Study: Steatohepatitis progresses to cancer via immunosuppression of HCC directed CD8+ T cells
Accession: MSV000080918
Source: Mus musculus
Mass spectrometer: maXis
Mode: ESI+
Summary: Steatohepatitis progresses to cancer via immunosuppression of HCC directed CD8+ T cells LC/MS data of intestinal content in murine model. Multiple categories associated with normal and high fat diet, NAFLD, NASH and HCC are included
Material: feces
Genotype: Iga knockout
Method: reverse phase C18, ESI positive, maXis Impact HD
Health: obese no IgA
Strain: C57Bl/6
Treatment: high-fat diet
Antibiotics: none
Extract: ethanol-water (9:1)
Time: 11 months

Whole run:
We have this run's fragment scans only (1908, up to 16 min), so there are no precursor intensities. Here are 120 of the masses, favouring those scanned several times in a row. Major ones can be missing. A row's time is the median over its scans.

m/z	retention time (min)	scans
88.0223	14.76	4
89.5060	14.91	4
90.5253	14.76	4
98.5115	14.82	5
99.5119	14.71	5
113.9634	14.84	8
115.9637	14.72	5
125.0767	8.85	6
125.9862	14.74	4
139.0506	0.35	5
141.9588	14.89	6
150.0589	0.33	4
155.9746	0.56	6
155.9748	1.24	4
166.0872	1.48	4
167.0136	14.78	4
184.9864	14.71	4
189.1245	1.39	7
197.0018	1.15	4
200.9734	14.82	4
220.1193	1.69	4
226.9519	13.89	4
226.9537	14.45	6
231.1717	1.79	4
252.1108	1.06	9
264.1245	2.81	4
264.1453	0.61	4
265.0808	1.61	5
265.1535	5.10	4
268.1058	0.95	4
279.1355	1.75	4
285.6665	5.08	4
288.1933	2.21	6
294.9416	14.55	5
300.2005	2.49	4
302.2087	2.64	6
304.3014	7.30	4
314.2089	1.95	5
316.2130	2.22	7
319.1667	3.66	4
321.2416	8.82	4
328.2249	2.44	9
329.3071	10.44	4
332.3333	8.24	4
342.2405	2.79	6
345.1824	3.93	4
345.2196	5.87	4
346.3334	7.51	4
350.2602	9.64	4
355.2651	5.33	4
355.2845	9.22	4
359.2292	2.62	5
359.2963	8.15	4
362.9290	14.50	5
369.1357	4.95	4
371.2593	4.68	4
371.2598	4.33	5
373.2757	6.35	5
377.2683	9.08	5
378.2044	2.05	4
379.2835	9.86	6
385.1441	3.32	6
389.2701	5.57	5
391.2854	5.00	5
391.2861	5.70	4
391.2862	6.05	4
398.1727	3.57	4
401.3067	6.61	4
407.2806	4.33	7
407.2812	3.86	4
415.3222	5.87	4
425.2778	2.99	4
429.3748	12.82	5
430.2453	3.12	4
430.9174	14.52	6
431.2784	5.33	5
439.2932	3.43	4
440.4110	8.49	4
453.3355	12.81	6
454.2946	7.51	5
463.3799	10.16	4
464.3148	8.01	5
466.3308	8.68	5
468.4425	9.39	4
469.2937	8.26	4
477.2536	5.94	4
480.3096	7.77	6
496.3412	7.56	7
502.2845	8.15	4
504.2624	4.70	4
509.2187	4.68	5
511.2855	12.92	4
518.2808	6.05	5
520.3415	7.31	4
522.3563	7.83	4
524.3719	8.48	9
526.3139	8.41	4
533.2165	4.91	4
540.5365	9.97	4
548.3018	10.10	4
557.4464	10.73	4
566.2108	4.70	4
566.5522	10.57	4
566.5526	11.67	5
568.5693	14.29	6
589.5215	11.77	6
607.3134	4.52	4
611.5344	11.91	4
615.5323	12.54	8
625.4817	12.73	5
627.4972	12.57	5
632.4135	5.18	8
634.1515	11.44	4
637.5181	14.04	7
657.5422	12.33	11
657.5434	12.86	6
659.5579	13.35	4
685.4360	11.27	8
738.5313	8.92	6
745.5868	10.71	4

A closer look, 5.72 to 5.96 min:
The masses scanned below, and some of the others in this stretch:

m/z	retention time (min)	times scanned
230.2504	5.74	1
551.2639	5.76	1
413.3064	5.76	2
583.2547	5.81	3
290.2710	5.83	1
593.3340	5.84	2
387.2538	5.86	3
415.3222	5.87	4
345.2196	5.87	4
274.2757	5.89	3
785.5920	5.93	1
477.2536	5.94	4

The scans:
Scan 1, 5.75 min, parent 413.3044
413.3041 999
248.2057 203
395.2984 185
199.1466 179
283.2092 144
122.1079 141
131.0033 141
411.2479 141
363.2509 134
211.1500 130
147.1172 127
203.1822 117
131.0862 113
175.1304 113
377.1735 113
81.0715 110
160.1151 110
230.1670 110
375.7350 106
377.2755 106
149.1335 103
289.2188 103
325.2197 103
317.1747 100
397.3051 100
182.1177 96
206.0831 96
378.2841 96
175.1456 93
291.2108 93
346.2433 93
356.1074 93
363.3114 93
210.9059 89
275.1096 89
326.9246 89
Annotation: Tentative composition C27H41O3+.

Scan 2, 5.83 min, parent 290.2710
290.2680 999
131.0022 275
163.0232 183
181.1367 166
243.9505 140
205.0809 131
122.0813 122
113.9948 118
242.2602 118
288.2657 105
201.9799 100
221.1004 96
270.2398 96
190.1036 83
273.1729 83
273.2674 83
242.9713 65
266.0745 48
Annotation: Tentative composition C16H36NO3+. A better scan would help confirm this.

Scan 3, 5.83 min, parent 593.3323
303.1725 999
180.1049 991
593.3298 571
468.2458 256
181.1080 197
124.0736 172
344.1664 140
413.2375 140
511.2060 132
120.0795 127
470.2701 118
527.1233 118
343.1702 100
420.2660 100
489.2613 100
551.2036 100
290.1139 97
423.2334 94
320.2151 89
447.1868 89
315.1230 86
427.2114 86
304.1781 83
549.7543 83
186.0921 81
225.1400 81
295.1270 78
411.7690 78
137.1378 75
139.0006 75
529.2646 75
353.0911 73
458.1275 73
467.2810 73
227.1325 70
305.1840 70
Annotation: Likely formula C33H44N4O6 ([M+H]+, ion C33H45N4O6+). Class: Tetrapyrroles and derivatives.
Structure candidates for C33H44N4O6 [M+H]+, most likely first:
0.47 Urobilinogen, CCC1=C(C)C(Cc2[nH]c(Cc3[nH]c(CC4NC(=O)C(C)=C4CC)c(C)c3CCC(=O)O)c(CCC(=O)O)c2C)NC1=O
0.04 CCC1=C(C)C(Cc2[nH]c(Cc3[nH]c(CC4NC(=O)C(CC)=C4C)c(C)c3CCC(=O)O)c(CCC(=O)O)c2C)NC1=O
0.03 CCC1=C(C)C(Cc2[nH]c(Cc3[nH]c(C=C4NC(=O)C(C)C4CC)c(C)c3CCC(=O)O)c(CCC(=O)O)c2C)NC1=O
0.46 none of these
Assigned peaks:
120.0795 C8H10N+
186.0921 C12H12NO+
225.1400 C15H17N2+
227.1325 C6H19N4O5+
290.1139 C14H16N3O4+
295.1270 C14H19N2O5+
343.1702 C24H23O2+
344.1664 C23H22NO2+
353.0911 C17H13N4O5+
423.2334 C30H31O2+
427.2114 C25H31O6+
447.1868 C26H27N2O5+
468.2458 C26H34N3O5+
470.2701 C31H36NO3+
529.2646 C32H37N2O5+

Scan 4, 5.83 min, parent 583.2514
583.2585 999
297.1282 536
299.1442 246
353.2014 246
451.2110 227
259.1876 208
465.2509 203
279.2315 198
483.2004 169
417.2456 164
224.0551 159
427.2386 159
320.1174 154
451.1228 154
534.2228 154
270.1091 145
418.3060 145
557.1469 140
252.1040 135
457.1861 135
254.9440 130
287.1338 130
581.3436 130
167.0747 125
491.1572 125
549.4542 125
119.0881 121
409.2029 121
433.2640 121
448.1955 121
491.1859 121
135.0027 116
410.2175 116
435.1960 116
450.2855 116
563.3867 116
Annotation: Tentative composition C33H35N4O6+. A better scan would help confirm this.
Assigned peaks:
135.0027 C2H3N2O5+
224.0551 C10H10NO5+
252.1040 C16H14NO2+
270.1091 C11H16N3O5+
287.1338 C11H19N4O5+
297.1282 C22H17O+
299.1442 C22H19O+
320.1174 C22H14N3+
353.2014 C25H25N2+
427.2386 C28H31N2O2+
483.2004 C28H27N4O4+
491.1572 C30H23N2O5+
583.2585 C33H35N4O6+ precursor

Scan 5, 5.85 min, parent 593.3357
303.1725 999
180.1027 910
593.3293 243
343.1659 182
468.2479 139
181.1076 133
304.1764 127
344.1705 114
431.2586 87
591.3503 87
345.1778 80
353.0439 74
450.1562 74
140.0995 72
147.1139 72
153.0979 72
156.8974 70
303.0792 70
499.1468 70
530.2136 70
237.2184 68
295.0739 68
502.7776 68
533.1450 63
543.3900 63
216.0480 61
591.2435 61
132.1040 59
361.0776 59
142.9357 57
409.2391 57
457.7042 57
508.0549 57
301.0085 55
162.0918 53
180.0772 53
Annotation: Likely formula C33H44N4O6 ([M+H]+, ion C33H45N4O6+). Class: Tetrapyrroles and derivatives.
Structure candidates for C33H44N4O6 [M+H]+, most likely first:
0.47 Urobilinogen, CCC1=C(C)C(Cc2[nH]c(Cc3[nH]c(CC4NC(=O)C(C)=C4CC)c(C)c3CCC(=O)O)c(CCC(=O)O)c2C)NC1=O
0.04 CCC1=C(C)C(Cc2[nH]c(Cc3[nH]c(CC4NC(=O)C(CC)=C4C)c(C)c3CCC(=O)O)c(CCC(=O)O)c2C)NC1=O
0.49 none of these
Assigned peaks:
147.1139 C6H15N2O2+
162.0918 C10H12NO+
180.0772 C8H10N3O2+
180.1027 C10H14NO2+
409.2391 C26H33O4+
431.2586 C29H35O3+
593.3293 C33H45N4O6+ precursor

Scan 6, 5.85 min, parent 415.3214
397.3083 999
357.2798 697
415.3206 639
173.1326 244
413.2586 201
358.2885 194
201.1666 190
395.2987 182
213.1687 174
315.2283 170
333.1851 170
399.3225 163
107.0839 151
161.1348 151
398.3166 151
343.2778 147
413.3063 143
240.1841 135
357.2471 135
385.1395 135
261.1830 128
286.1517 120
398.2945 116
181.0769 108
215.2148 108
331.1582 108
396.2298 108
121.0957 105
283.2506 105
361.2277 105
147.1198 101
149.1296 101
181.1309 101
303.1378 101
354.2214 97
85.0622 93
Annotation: Composition C27H43O3+; not identified further.

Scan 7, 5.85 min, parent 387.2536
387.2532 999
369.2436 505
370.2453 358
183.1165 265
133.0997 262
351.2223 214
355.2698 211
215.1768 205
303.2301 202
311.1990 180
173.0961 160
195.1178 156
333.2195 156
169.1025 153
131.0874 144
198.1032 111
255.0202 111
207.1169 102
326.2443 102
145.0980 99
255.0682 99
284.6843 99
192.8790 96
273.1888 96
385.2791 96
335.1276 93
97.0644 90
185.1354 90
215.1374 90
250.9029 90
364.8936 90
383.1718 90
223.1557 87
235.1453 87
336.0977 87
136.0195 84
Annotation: Tentative composition C24H35O4+.

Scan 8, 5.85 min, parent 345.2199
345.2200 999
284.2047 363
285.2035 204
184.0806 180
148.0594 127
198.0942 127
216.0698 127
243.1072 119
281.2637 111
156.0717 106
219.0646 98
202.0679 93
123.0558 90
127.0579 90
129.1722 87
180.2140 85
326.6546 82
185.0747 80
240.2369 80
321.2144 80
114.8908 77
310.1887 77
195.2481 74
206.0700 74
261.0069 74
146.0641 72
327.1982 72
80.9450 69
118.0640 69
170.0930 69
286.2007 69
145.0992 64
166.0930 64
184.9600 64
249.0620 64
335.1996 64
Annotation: Tentative composition C20H29N2O3+. A better scan would help confirm this. Some main peaks are unassigned, so the spectrum may be mixed.

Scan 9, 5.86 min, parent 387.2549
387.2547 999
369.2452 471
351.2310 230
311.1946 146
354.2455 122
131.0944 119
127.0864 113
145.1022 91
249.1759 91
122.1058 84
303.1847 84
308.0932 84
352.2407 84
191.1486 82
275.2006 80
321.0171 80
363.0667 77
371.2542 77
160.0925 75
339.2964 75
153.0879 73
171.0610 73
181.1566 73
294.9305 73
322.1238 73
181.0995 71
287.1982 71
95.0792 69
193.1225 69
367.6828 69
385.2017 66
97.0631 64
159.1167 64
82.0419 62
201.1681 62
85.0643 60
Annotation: Tentative composition C24H35O4+.

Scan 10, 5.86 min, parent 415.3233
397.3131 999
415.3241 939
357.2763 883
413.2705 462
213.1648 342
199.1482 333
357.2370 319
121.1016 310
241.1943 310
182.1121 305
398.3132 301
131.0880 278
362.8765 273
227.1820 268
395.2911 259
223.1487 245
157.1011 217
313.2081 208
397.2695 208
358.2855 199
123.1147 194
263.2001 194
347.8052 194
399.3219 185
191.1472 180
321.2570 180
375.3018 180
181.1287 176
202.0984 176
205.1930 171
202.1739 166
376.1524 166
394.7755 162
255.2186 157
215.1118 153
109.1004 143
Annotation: Tentative composition C27H43O3+.

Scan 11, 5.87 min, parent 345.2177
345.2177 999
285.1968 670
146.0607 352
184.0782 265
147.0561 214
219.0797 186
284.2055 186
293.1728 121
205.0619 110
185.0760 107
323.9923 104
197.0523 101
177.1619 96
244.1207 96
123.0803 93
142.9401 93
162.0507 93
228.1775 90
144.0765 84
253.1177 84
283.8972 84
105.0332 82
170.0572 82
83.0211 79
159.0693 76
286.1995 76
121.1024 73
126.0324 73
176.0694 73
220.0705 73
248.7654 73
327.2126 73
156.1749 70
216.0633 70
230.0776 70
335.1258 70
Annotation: Tentative composition C20H29N2O3+.
Assigned peaks:
105.0332 C7H5O+
121.1024 C9H13+
123.0803 C8H11O+
146.0607 C9H8NO+
147.0561 C8H7N2O+
156.1749 C10H22N+
176.0694 C10H10NO2+
177.1619 C13H21+
205.0619 C10H9N2O3+
216.0633 C12H10NO3+
285.1968 C18H25N2O+
345.2177 C20H29N2O3+ precursor

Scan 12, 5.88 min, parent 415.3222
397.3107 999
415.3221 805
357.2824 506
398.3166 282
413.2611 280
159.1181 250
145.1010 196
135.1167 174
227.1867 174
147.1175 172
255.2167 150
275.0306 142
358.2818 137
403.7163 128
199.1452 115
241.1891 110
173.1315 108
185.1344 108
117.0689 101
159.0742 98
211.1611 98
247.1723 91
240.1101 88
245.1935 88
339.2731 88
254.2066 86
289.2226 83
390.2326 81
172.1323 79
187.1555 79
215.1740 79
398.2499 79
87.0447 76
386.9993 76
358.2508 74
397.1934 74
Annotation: Tentative composition C27H43O3+.
Assigned peaks:
87.0447 C4H7O2+
117.0689 C9H9+
135.1167 C10H15+
145.1010 C11H13+
147.1175 C11H15+
159.1181 C12H15+
173.1315 C13H17+
185.1344 C14H17+
357.2824 C24H37O2+
397.3107 C27H41O2+
415.3221 C27H43O3+ precursor

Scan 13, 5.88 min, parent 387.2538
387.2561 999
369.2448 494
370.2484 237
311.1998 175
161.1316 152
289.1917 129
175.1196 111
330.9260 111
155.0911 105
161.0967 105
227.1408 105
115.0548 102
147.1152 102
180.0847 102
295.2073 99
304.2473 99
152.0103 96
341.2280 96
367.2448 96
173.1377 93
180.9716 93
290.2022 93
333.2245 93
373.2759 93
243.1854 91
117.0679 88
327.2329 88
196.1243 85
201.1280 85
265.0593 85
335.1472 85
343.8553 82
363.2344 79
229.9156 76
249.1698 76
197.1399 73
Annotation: Tentative composition C24H35O4+. A better scan would help confirm this.

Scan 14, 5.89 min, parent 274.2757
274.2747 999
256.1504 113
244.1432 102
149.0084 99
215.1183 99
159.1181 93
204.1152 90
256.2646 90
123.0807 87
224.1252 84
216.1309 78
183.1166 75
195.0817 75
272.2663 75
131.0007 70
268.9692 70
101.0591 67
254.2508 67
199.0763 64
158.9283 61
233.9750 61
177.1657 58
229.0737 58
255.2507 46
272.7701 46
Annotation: Tentative composition C16H36NO2+. A better scan would help confirm this.

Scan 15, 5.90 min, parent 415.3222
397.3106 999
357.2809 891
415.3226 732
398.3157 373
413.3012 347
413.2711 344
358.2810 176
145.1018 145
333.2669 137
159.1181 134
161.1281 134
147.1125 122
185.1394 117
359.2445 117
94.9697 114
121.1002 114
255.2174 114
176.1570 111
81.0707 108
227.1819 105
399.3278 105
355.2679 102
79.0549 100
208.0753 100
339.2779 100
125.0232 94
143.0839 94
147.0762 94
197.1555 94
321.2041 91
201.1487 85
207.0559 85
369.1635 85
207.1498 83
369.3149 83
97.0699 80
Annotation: Tentative composition C27H43O3+.
Assigned peaks:
79.0549 C6H7+
81.0707 C6H9+
121.1002 C9H13+
125.0232 C6H5O3+
143.0839 C11H11+
145.1018 C11H13+
159.1181 C12H15+
197.1555 C12H21O2+
201.1487 C11H21O3+
357.2809 C24H37O2+
369.3149 C26H41O+
397.3106 C27H41O2+
415.3226 C27H43O3+ precursor

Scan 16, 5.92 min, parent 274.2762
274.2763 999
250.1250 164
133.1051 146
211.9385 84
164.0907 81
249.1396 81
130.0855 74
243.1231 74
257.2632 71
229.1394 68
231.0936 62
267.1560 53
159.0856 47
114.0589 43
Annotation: Tentative composition C16H36NO2+. A better scan would help confirm this.

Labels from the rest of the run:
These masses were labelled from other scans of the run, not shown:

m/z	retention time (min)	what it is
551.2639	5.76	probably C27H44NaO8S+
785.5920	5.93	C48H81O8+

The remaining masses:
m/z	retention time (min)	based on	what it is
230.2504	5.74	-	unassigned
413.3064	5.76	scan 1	tentatively C27H41O3+
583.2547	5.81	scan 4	tentatively C33H35N4O6+
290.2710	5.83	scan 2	tentatively C16H36NO3+
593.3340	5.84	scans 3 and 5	probably C33H44N4O6 [M+H]+
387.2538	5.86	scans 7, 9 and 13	tentatively C24H35O4+
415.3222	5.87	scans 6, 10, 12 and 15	probably C27H43O3+
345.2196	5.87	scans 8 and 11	tentatively C20H29N2O3+ (the spectrum may be mixed)
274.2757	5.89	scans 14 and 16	tentatively C16H36NO2+
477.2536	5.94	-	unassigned